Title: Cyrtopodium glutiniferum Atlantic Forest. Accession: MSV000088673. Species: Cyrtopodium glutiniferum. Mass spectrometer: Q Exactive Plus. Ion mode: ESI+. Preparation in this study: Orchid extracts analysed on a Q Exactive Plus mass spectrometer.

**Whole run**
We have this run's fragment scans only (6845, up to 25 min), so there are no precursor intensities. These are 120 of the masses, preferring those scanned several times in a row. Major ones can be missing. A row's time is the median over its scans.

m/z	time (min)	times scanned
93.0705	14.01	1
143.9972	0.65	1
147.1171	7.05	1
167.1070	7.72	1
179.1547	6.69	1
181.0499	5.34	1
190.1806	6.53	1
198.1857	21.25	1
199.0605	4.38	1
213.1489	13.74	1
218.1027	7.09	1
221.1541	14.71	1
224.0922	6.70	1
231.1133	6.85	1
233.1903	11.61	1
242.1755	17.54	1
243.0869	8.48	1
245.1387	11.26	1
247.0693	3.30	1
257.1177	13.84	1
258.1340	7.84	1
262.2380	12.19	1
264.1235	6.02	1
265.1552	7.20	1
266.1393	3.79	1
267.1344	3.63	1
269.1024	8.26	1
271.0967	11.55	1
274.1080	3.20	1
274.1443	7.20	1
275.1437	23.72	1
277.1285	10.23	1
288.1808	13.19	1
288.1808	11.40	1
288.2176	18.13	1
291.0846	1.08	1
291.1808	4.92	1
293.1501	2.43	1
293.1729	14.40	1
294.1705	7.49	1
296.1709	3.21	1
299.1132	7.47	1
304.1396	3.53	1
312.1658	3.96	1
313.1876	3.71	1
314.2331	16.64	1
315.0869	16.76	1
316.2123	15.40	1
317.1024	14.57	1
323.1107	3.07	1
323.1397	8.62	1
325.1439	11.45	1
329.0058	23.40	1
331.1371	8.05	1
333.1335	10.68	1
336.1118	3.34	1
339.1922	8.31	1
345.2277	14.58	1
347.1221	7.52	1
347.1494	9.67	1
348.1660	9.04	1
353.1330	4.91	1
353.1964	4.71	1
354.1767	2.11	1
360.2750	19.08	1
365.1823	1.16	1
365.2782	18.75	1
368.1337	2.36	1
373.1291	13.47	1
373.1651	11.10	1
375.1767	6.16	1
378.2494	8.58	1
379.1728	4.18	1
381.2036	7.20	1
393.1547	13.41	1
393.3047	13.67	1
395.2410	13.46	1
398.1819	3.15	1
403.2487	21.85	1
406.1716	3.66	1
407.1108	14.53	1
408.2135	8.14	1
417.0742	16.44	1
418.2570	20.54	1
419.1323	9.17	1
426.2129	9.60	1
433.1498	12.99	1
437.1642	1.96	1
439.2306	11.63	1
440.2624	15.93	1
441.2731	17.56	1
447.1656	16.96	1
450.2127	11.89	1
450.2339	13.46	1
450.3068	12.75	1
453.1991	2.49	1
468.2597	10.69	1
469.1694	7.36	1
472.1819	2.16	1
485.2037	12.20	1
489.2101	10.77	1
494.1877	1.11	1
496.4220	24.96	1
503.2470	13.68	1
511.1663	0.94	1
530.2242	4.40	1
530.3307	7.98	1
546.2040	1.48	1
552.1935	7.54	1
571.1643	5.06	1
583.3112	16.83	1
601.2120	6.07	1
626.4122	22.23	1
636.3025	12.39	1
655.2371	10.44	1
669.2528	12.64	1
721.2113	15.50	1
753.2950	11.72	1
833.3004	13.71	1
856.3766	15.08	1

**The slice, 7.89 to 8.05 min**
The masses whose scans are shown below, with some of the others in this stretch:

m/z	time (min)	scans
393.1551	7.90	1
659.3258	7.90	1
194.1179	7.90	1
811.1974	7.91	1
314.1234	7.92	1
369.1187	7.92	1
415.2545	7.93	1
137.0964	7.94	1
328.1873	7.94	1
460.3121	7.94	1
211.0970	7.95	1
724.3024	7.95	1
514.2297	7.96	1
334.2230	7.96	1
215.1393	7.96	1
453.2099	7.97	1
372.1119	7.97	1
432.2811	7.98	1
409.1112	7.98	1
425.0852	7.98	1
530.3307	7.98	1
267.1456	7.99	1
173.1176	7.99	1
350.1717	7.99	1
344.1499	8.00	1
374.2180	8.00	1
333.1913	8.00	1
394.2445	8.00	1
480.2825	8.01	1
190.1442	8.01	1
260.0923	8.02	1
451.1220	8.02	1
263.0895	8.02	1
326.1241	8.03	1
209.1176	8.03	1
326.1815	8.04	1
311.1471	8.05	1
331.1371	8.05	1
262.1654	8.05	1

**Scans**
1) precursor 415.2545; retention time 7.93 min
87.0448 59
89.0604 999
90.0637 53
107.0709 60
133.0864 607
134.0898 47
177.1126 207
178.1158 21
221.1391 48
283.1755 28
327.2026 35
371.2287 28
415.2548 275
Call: Neutral formula C18H38O10 ([M+H]+); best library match Nonaethylene glycol, SMILES OCCOCCOCCOCCOCCOCCOCCOCCOCCO. Class: Organic oxygen compounds / Organooxygen compounds.
Annotated peaks:
87.0448 = C4H7O2+
89.0604 = C4H9O2+
107.0709 = C4H11O3+
133.0864 = C6H13O3+
177.1126 = C8H17O4+
221.1391 = C10H21O5+ (C8H18O5 lost)
327.2026 = C14H31O8+ (C4H8O2 lost)
371.2287 = C16H35O9+ (C2H4O lost)
415.2548 = C18H39O10+ precursor

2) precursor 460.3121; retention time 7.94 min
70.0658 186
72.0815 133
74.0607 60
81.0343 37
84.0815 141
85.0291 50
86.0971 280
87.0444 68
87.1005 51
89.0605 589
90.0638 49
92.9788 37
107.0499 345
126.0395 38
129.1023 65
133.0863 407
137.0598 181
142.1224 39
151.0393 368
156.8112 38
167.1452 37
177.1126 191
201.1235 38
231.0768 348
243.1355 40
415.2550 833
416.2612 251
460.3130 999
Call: Best ion formula, uncertain: C20H46NO10+. Likely class: Organooxygen compounds. A better scan would help confirm this.
Annotated peaks:
81.0343 = C5H5O+
85.0291 = C4H5O2+
87.0444 = C4H7O2+
89.0605 = C4H9O2+
107.0499 = C7H7O+
133.0863 = C6H13O3+
137.0598 = C8H9O2+
151.0393 = C8H7O3+
177.1126 = C8H17O4+
415.2550 = C18H39O10+ (C2H7N lost)
460.3130 = C20H46NO10+ precursor

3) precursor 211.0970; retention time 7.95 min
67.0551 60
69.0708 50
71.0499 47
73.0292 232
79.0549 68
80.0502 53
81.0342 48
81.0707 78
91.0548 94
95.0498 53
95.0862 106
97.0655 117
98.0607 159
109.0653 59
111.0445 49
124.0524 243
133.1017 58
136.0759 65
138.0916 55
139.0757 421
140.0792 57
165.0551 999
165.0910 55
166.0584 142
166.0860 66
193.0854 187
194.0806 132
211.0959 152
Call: Likely formula C11H14O4 ([M+H]+, ion C11H15O4+).
Annotated peaks:
67.0551 = C5H7+ (C6H8O4 lost)
69.0708 = C5H9+ (C6H6O4 lost)
71.0499 = C4H7O+ (C7H8O3 lost)
73.0292 = C3H5O2+ (C8H10O2 lost)
79.0549 = C6H7+ (C5H8O4 lost)
81.0342 = C5H5O+ (C6H10O3 lost)
81.0707 = C6H9+ (C5H6O4 lost)
91.0548 = C7H7+ (C4H8O4 lost)
95.0498 = C6H7O+ (C5H8O3 lost)
95.0862 = C7H11+ (C4H4O4 lost)
97.0655 = C6H9O+ (C5H6O3 lost)
109.0653 = C7H9O+ (C4H6O3 lost)
111.0445 = C6H7O2+ (C5H8O2 lost)
124.0524 = C7H8O2+•
133.1017 = C10H13+ (CH2O4 lost)
139.0757 = C8H11O2+ (C3H4O2 lost)
165.0551 = C9H9O3+ (C2H6O lost)
165.0910 = C10H13O2+ (CH2O2 lost)
211.0959 = C11H15O4+ precursor

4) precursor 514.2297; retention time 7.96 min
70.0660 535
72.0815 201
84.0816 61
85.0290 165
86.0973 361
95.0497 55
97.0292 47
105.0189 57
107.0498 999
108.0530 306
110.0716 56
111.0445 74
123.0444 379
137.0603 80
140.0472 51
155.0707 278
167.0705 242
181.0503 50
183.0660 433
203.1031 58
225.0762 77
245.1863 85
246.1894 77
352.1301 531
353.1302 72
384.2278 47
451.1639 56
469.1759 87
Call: Ion formula C24H36NO11+; adduct and structure open.
Annotated peaks:
85.0290 = C4H5O2+
95.0497 = C6H7O+
97.0292 = C5H5O2+
105.0189 = C3H5O4+
107.0498 = C7H7O+
111.0445 = C6H7O2+
123.0444 = C7H7O2+
137.0603 = C8H9O2+
155.0707 = C8H11O3+
167.0705 = C9H11O3+
181.0503 = C9H9O4+
183.0660 = C9H11O4+
225.0762 = C11H13O5+

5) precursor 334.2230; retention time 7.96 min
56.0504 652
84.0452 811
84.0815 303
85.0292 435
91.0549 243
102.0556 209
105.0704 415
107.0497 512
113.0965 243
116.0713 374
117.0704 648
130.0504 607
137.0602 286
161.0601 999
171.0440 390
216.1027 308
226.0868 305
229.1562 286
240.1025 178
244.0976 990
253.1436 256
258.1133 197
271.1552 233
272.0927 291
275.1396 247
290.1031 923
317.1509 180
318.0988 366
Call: Best ion formula, uncertain: C16H32NO6+. A better scan would help confirm this.
Annotated peaks:
56.0504 = C3H6N+
84.0452 = C4H6NO+
84.0815 = C5H10N+
85.0292 = C4H5O2+
91.0549 = C7H7+
102.0556 = C4H8NO2+
105.0704 = C8H9+
107.0497 = C7H7O+
113.0965 = C7H13O+
116.0713 = C5H10NO2+
117.0704 = C9H9+
130.0504 = C5H8NO3+
137.0602 = C8H9O2+
161.0601 = C10H9O2+
271.1552 = C14H23O5+

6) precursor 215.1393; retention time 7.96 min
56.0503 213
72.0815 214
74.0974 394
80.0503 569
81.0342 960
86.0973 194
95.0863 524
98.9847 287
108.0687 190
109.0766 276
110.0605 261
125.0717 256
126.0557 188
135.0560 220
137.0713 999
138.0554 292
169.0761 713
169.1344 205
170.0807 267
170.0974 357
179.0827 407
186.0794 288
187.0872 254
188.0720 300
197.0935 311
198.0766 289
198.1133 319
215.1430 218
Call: Likely formula C10H18N2O3 ([M+H]+, ion C10H19N2O3+). Likely class: Carboxylic acids and derivatives.
Annotated peaks:
56.0503 = C3H6N+ (C7H13NO3 lost)
72.0815 = C4H10N+ (C6H9NO3 lost)
74.0974 = C4H12N+ (C6H7NO3 lost)
80.0503 = C5H6N+ (C5H13NO3 lost)
81.0342 = C5H5O+ (C5H14N2O2 lost)
86.0973 = C5H12N+ (C5H7NO3 lost)
95.0863 = C7H11+ (C3H8N2O3 lost)
108.0687 = C6H8N2+•
109.0766 = C6H9N2+ (C4H10O3 lost)
110.0605 = C6H8NO+ (C4H11NO2 lost)
125.0717 = C6H9N2O+ (C4H10O2 lost)
126.0557 = C6H8NO2+ (C4H11NO lost)
135.0560 = C7H7N2O+
137.0713 = C7H9N2O+
138.0554 = C7H8NO2+
169.1344 = C9H17N2O+ (CH2O2 lost)
198.1133 = C10H16NO3+ (NH3 lost)

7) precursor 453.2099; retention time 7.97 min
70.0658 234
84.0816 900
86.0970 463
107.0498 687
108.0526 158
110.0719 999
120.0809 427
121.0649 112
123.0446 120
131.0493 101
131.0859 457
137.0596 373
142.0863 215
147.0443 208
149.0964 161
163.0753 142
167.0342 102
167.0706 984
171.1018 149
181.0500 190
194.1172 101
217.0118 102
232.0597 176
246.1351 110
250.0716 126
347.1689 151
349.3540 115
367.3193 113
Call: Elutes with scan 1, and the two masses fit one molecule, C18H38O10, as [M+H]+ there and [M+K]+ here. Going by this scan only: Tentative formulas, best first: C19H29N6O7+ 0.17. Fragments with one fitting formula: 149.0964 C10H13O+, 131.0859 C10H11+, 131.0493 C9H7O+, 123.0446 C7H7O2+, 120.0809 C8H10N+, 110.0719 C5H8N3+, 107.0498 C7H7O+, 86.0970 C5H12N+, 84.0816 C5H10N+, 70.0658 C4H8N+.

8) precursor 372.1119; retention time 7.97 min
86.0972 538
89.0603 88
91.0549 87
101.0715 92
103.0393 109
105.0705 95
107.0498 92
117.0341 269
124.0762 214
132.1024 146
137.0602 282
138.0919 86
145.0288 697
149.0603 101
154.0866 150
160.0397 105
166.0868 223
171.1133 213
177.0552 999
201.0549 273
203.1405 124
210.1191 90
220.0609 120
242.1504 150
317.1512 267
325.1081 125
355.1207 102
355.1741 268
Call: Tentative formulas, best first: C19H19ClN3O3+ 0.15. Fragments with one fitting formula: 171.1133 C8H15N2O2+, 154.0866 C8H12NO2+, 138.0919 C8H12NO+, 132.1024 C6H14NO2+, 124.0762 C7H10NO+, 107.0498 C7H7O+, 105.0705 C8H9+, 103.0393 C4H7O3+, 101.0715 C4H9N2O+, 91.0549 C7H7+, 89.0603 C4H9O2+, 86.0972 C5H12N+.

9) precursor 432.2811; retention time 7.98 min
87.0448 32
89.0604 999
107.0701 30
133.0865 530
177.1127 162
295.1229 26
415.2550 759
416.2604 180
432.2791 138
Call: Comes out with scan 1, and together they fit one molecule, C18H38O10, as [M+H]+ there and [M+NH4]+ here. [M+NH4]+ of C18H38O10, probably Nonaethylene glycol, OCCOCCOCCOCCOCCOCCOCCOCCOCCO. Likely class: Organooxygen compounds.
Annotated peaks:
89.0604 = C4H9O2+
133.0865 = C6H13O3+
177.1127 = C8H17O4+
415.2550 = C18H39O10+ (NH3 lost)
432.2791 = C18H42NO10+ precursor
Chance of each structure for C18H38O10 [M+NH4]+:
Nonaethylene glycol, OCCOCCOCCOCCOCCOCCOCCOCCOCCO 86%
something else 14%

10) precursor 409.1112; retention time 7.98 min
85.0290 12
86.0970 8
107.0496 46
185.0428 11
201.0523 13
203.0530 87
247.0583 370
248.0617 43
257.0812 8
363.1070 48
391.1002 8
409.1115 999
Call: Likely formula C17H22O10 ([M+Na]+, ion C17H22NaO10+).
Annotated peaks:
107.0496 = C7H7O+
203.0530 = C6H12NaO6+
247.0583 = C11H12NaO5+ (C6H10O5 lost)
363.1070 = C16H20NaO8+ (CH2O2 lost)
409.1115 = C17H22NaO10+ precursor

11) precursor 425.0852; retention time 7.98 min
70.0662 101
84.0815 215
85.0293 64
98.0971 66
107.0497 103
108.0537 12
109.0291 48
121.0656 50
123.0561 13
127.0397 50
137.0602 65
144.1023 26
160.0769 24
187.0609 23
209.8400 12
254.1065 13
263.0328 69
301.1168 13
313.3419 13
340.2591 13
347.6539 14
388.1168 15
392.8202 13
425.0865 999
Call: Appears at about the same time as scan 10, and the two masses fit one molecule, C17H22O10, as [M+Na]+ there and [M+K]+ here. Without that clue: Precursor loses C6H10O5 to 263.0328. Fragments with one fitting formula: 144.1023 C7H14NO2+, 127.0397 C6H7O3+, 123.0561 C6H7N2O+, 121.0656 C8H9O+, 109.0291 C6H5O2+, 107.0497 C7H7O+, 98.0971 C6H12N+, 85.0293 C4H5O2+, 84.0815 C5H10N+.

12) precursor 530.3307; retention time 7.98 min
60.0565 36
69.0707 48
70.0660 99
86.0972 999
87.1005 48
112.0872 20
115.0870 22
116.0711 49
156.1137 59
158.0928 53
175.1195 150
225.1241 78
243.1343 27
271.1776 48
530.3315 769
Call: Ion formula C23H44N7O7+; adduct and structure open.
Annotated peaks:
69.0707 = C5H9+
70.0660 = C4H8N+
86.0972 = C5H12N+
116.0711 = C5H10NO2+
156.1137 = C7H14N3O+
158.0928 = C6H12N3O2+
175.1195 = C6H15N4O2+
225.1241 = C11H17N2O3+
271.1776 = C12H23N4O3+
530.3315 = C23H44N7O7+ precursor

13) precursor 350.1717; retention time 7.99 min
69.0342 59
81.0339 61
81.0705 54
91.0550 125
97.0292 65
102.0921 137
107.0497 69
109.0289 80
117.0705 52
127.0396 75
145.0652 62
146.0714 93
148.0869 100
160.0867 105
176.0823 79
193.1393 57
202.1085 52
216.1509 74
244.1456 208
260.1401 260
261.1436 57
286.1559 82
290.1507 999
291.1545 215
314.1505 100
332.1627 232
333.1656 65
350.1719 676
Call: Best ion formula, uncertain: C17H24N3O5+.
Annotated peaks:
69.0342 = C4H5O+
81.0339 = C5H5O+
81.0705 = C6H9+
91.0550 = C7H7+
97.0292 = C5H5O2+
102.0921 = C5H12NO+
107.0497 = C7H7O+
109.0289 = C6H5O2+
117.0705 = C9H9+
127.0396 = C6H7O3+
145.0652 = C10H9O+
146.0714 = C8H8N3+
148.0869 = C8H10N3+
176.0823 = C9H10N3O+ (C8H14O4 lost)
202.1085 = C9H16NO4+ (C8H8N2O lost)
216.1509 = C13H18N3+ (C4H6O5 lost)
244.1456 = C14H18N3O+ (C3H6O4 lost)
260.1401 = C14H18N3O2+ (C3H6O3 lost)
286.1559 = C16H20N3O2+ (CH2O2 + H2O lost)
290.1507 = C15H20N3O3+ (C2H4O2 lost)
332.1627 = C17H22N3O4+ (H2O lost)
350.1719 = C17H24N3O5+ precursor

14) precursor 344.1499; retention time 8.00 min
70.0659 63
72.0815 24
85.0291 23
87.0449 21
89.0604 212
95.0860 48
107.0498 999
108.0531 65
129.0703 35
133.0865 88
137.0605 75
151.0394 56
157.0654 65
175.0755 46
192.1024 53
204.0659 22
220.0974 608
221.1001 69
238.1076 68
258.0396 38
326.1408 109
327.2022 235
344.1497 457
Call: Ion formula C19H22NO5+; adduct and structure open.
Annotated peaks:
70.0659 = C4H8N+
95.0860 = C7H11+
107.0498 = C7H7O+
137.0605 = C8H9O2+
151.0394 = C8H7O3+ (C11H15NO2 lost)
157.0654 = C11H9O+ (C8H13NO4 lost)
175.0755 = C11H11O2+ (C8H11NO3 lost)
192.1024 = C11H14NO2+ (C8H8O3 lost)
220.0974 = C12H14NO3+ (C7H8O2 lost)
326.1408 = C19H20NO4+ (H2O lost)
344.1497 = C19H22NO5+ precursor

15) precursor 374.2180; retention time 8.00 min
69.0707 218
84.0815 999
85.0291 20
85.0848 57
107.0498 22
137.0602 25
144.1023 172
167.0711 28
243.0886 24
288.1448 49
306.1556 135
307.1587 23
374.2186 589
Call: Best ion formula, uncertain: C18H32NO7+.
Annotated peaks:
69.0707 = C5H9+
84.0815 = C5H10N+
144.1023 = C7H14NO2+
288.1448 = C13H22NO6+ (C5H10O lost)
306.1556 = C13H24NO7+ (C5H8 lost)
374.2186 = C18H32NO7+ precursor

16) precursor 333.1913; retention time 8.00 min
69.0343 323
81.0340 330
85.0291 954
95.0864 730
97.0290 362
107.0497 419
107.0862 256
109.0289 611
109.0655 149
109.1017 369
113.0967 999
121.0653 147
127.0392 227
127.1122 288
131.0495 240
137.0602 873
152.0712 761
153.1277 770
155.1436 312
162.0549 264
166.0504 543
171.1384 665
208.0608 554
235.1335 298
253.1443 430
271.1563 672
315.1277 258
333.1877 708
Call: Precursor loses C6H10O5 to 171.1384, C6H12O6 to 153.1277. Fragments with one fitting formula: 171.1384 C10H19O2+, 166.0504 C8H8NO3+, 155.1436 C10H19O+, 153.1277 C10H17O+, 152.0712 C8H10NO2+, 131.0495 C9H7O+, 127.1122 C8H15O+, 127.0392 C6H7O3+, 121.0653 C8H9O+, 113.0967 C7H13O+, 109.1017 C8H13+, 109.0655 C7H9O+, 109.0289 C6H5O2+, 107.0862 C8H11+, 107.0497 C7H7O+, 97.0290 C5H5O2+, 95.0864 C7H11+, 85.0291 C4H5O2+, 81.0340 C5H5O+, 69.0343 C4H5O+.

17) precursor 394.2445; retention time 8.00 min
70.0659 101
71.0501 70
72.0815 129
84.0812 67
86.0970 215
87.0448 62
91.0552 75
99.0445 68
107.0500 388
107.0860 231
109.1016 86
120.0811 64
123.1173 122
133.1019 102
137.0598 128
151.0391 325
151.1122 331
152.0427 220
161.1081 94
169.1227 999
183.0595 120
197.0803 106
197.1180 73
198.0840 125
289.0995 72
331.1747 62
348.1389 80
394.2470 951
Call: Ion formula C18H36NO8+; adduct and structure open.
Annotated peaks:
71.0501 = C4H7O+
87.0448 = C4H7O2+
91.0552 = C7H7+
99.0445 = C5H7O2+
107.0500 = C7H7O+
107.0860 = C8H11+
109.1016 = C8H13+
123.1173 = C9H15+
133.1019 = C10H13+
137.0598 = C8H9O2+
151.0391 = C8H7O3+
151.1122 = C10H15O+
169.1227 = C10H17O2+
197.1180 = C11H17O3+
394.2470 = C18H36NO8+ precursor

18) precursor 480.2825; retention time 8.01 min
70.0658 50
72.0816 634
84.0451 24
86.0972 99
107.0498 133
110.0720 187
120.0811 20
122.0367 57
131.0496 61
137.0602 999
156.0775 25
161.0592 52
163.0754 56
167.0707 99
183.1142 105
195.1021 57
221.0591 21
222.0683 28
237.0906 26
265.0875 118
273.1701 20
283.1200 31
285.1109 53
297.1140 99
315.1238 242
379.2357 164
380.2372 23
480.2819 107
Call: Tentative formulas, best first: C23H38N5O6+ 0.12. Fragments with one fitting formula: 110.0720 C5H8N3+, 107.0498 C7H7O+, 86.0972 C5H12N+, 72.0816 C4H10N+, 70.0658 C4H8N+.

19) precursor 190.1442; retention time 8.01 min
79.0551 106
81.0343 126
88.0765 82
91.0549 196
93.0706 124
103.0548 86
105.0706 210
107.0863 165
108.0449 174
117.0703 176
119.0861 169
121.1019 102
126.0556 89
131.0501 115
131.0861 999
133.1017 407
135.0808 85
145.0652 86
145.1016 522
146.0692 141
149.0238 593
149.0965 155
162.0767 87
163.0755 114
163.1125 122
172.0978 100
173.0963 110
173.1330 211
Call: Ion formula C9H20NO3+; adduct and structure open. Another ion of the same compound would help confirm this. Much of the strong signal is not assigned to this ion.

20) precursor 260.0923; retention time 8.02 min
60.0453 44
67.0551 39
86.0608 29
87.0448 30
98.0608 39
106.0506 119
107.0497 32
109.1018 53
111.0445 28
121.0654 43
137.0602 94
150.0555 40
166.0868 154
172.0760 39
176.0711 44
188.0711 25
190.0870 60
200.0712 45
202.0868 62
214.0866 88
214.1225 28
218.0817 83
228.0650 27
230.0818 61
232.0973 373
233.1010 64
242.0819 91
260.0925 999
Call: Ion formula C14H14NO4+; adduct and structure open.
Annotated peaks:
60.0453 = C2H6NO+
67.0551 = C5H7+ (C9H7NO4 lost)
86.0608 = C4H8NO+ (C10H6O3 lost)
87.0448 = C4H7O2+ (C10H7NO2 lost)
98.0608 = C5H8NO+ (C9H6O3 lost)
106.0506 = C3H8NO3+ (C11H6O lost)
107.0497 = C7H7O+ (C7H7NO3 lost)
111.0445 = C6H7O2+ (C8H7NO2 lost)
121.0654 = C8H9O+ (C6H5NO3 lost)
137.0602 = C8H9O2+ (C6H5NO2 lost)
150.0555 = C8H8NO2+ (C6H6O2 lost)
172.0760 = C11H10NO+ (C3H4O3 lost)
176.0711 = C10H10NO2+ (C4H4O2 lost)
188.0711 = C11H10NO2+ (C3H4O2 lost)
190.0870 = C11H12NO2+ (C3H2O2 lost)
200.0712 = C12H10NO2+ (C2H4O2 lost)
202.0868 = C12H12NO2+ (C2H2O2 lost)
214.0866 = C13H12NO2+ (CH2O2 lost)
218.0817 = C12H12NO3+ (C2H2O lost)
230.0818 = C13H12NO3+ (CH2O lost)
232.0973 = C13H14NO3+ (CO lost)
242.0819 = C14H12NO3+ (H2O lost)
260.0925 = C14H14NO4+ precursor

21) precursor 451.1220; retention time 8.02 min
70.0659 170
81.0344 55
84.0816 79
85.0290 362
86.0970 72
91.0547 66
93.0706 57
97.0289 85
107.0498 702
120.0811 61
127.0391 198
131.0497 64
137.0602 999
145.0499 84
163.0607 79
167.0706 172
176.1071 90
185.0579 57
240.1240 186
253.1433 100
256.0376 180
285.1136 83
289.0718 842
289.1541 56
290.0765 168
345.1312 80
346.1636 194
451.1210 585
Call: Fragments with one fitting formula: 163.0607 C6H11O5+, 120.0811 C8H10N+, 107.0498 C7H7O+, 97.0289 C5H5O2+, 93.0706 C7H9+, 91.0547 C7H7+, 86.0970 C5H12N+, 85.0290 C4H5O2+, 84.0816 C5H10N+, 81.0344 C5H5O+, 70.0659 C4H8N+.

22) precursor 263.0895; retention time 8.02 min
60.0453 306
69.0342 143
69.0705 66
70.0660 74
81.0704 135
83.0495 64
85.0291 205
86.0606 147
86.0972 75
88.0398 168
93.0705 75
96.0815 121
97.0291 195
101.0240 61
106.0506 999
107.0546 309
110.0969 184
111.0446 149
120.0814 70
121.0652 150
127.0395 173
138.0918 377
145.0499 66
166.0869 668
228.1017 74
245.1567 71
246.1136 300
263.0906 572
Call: Best ion formula, uncertain: C12H16NaO5+. Another ion of the same compound would help confirm this. Much of the strong signal is not assigned to this ion.

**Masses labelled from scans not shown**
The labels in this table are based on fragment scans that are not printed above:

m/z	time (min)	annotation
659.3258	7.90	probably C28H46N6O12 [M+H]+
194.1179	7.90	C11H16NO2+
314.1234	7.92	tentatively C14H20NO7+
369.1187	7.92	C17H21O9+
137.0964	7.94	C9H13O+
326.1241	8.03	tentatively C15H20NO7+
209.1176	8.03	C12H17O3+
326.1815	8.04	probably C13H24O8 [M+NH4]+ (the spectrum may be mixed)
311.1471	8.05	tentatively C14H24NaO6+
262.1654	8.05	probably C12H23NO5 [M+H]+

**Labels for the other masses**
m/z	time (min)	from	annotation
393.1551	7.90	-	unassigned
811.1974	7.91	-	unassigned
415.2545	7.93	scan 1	putatively Nonaethylene glycol, C18H38O10 [M+H]+, usually a lab contaminant
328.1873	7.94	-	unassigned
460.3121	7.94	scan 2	tentatively C20H46NO10+
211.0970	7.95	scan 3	probably C11H14O4 [M+H]+
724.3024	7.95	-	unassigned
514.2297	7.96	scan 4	C24H36NO11+
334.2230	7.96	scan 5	tentatively C16H32NO6+
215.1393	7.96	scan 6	probably C10H18N2O3 [M+H]+
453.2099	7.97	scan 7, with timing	probably [M+K]+ of the molecule that gives 415.2545 (putatively Nonaethylene glycol), usually a lab contaminant
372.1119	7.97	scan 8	unassigned
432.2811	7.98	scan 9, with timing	probably [M+NH4]+ of the molecule that gives 415.2545 (putatively Nonaethylene glycol), usually a lab contaminant
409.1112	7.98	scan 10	probably C17H22O10 [M+Na]+
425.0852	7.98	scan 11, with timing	probably [M+K]+ of the molecule that gives 409.1112 (C17H22O10)
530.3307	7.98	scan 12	C23H44N7O7+
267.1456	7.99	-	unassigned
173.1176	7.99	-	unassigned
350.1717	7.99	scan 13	tentatively C17H24N3O5+
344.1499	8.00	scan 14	C19H22NO5+
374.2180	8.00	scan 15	tentatively C18H32NO7+
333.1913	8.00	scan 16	unassigned
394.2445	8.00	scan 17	C18H36NO8+
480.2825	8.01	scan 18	unassigned
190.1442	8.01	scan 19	probably C9H20NO3+ (the spectrum may be mixed)
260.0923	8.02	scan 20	C14H14NO4+
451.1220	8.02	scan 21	unassigned
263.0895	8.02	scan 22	tentatively C12H16NaO5+ (the spectrum may be mixed)
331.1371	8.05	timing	probably [M+Na]+ of the molecule that gives 326.1815 (C13H24O8)

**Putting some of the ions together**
- At 7.93 min, 3 masses probably come from one molecule, putatively Nonaethylene glycol (C18H38O10), usually a lab contaminant: 415.2545 [M+H]+, 432.2811 [M+NH4]+ and 453.2099 [M+K]+.
- At 7.98 min, 2 masses probably come from one molecule, C17H22O10: 409.1112 [M+Na]+ and 425.0852 [M+K]+.
- At 8.04 min, 2 masses probably come from one molecule, C13H24O8: 326.1815 [M+NH4]+ and 331.1371 [M+Na]+.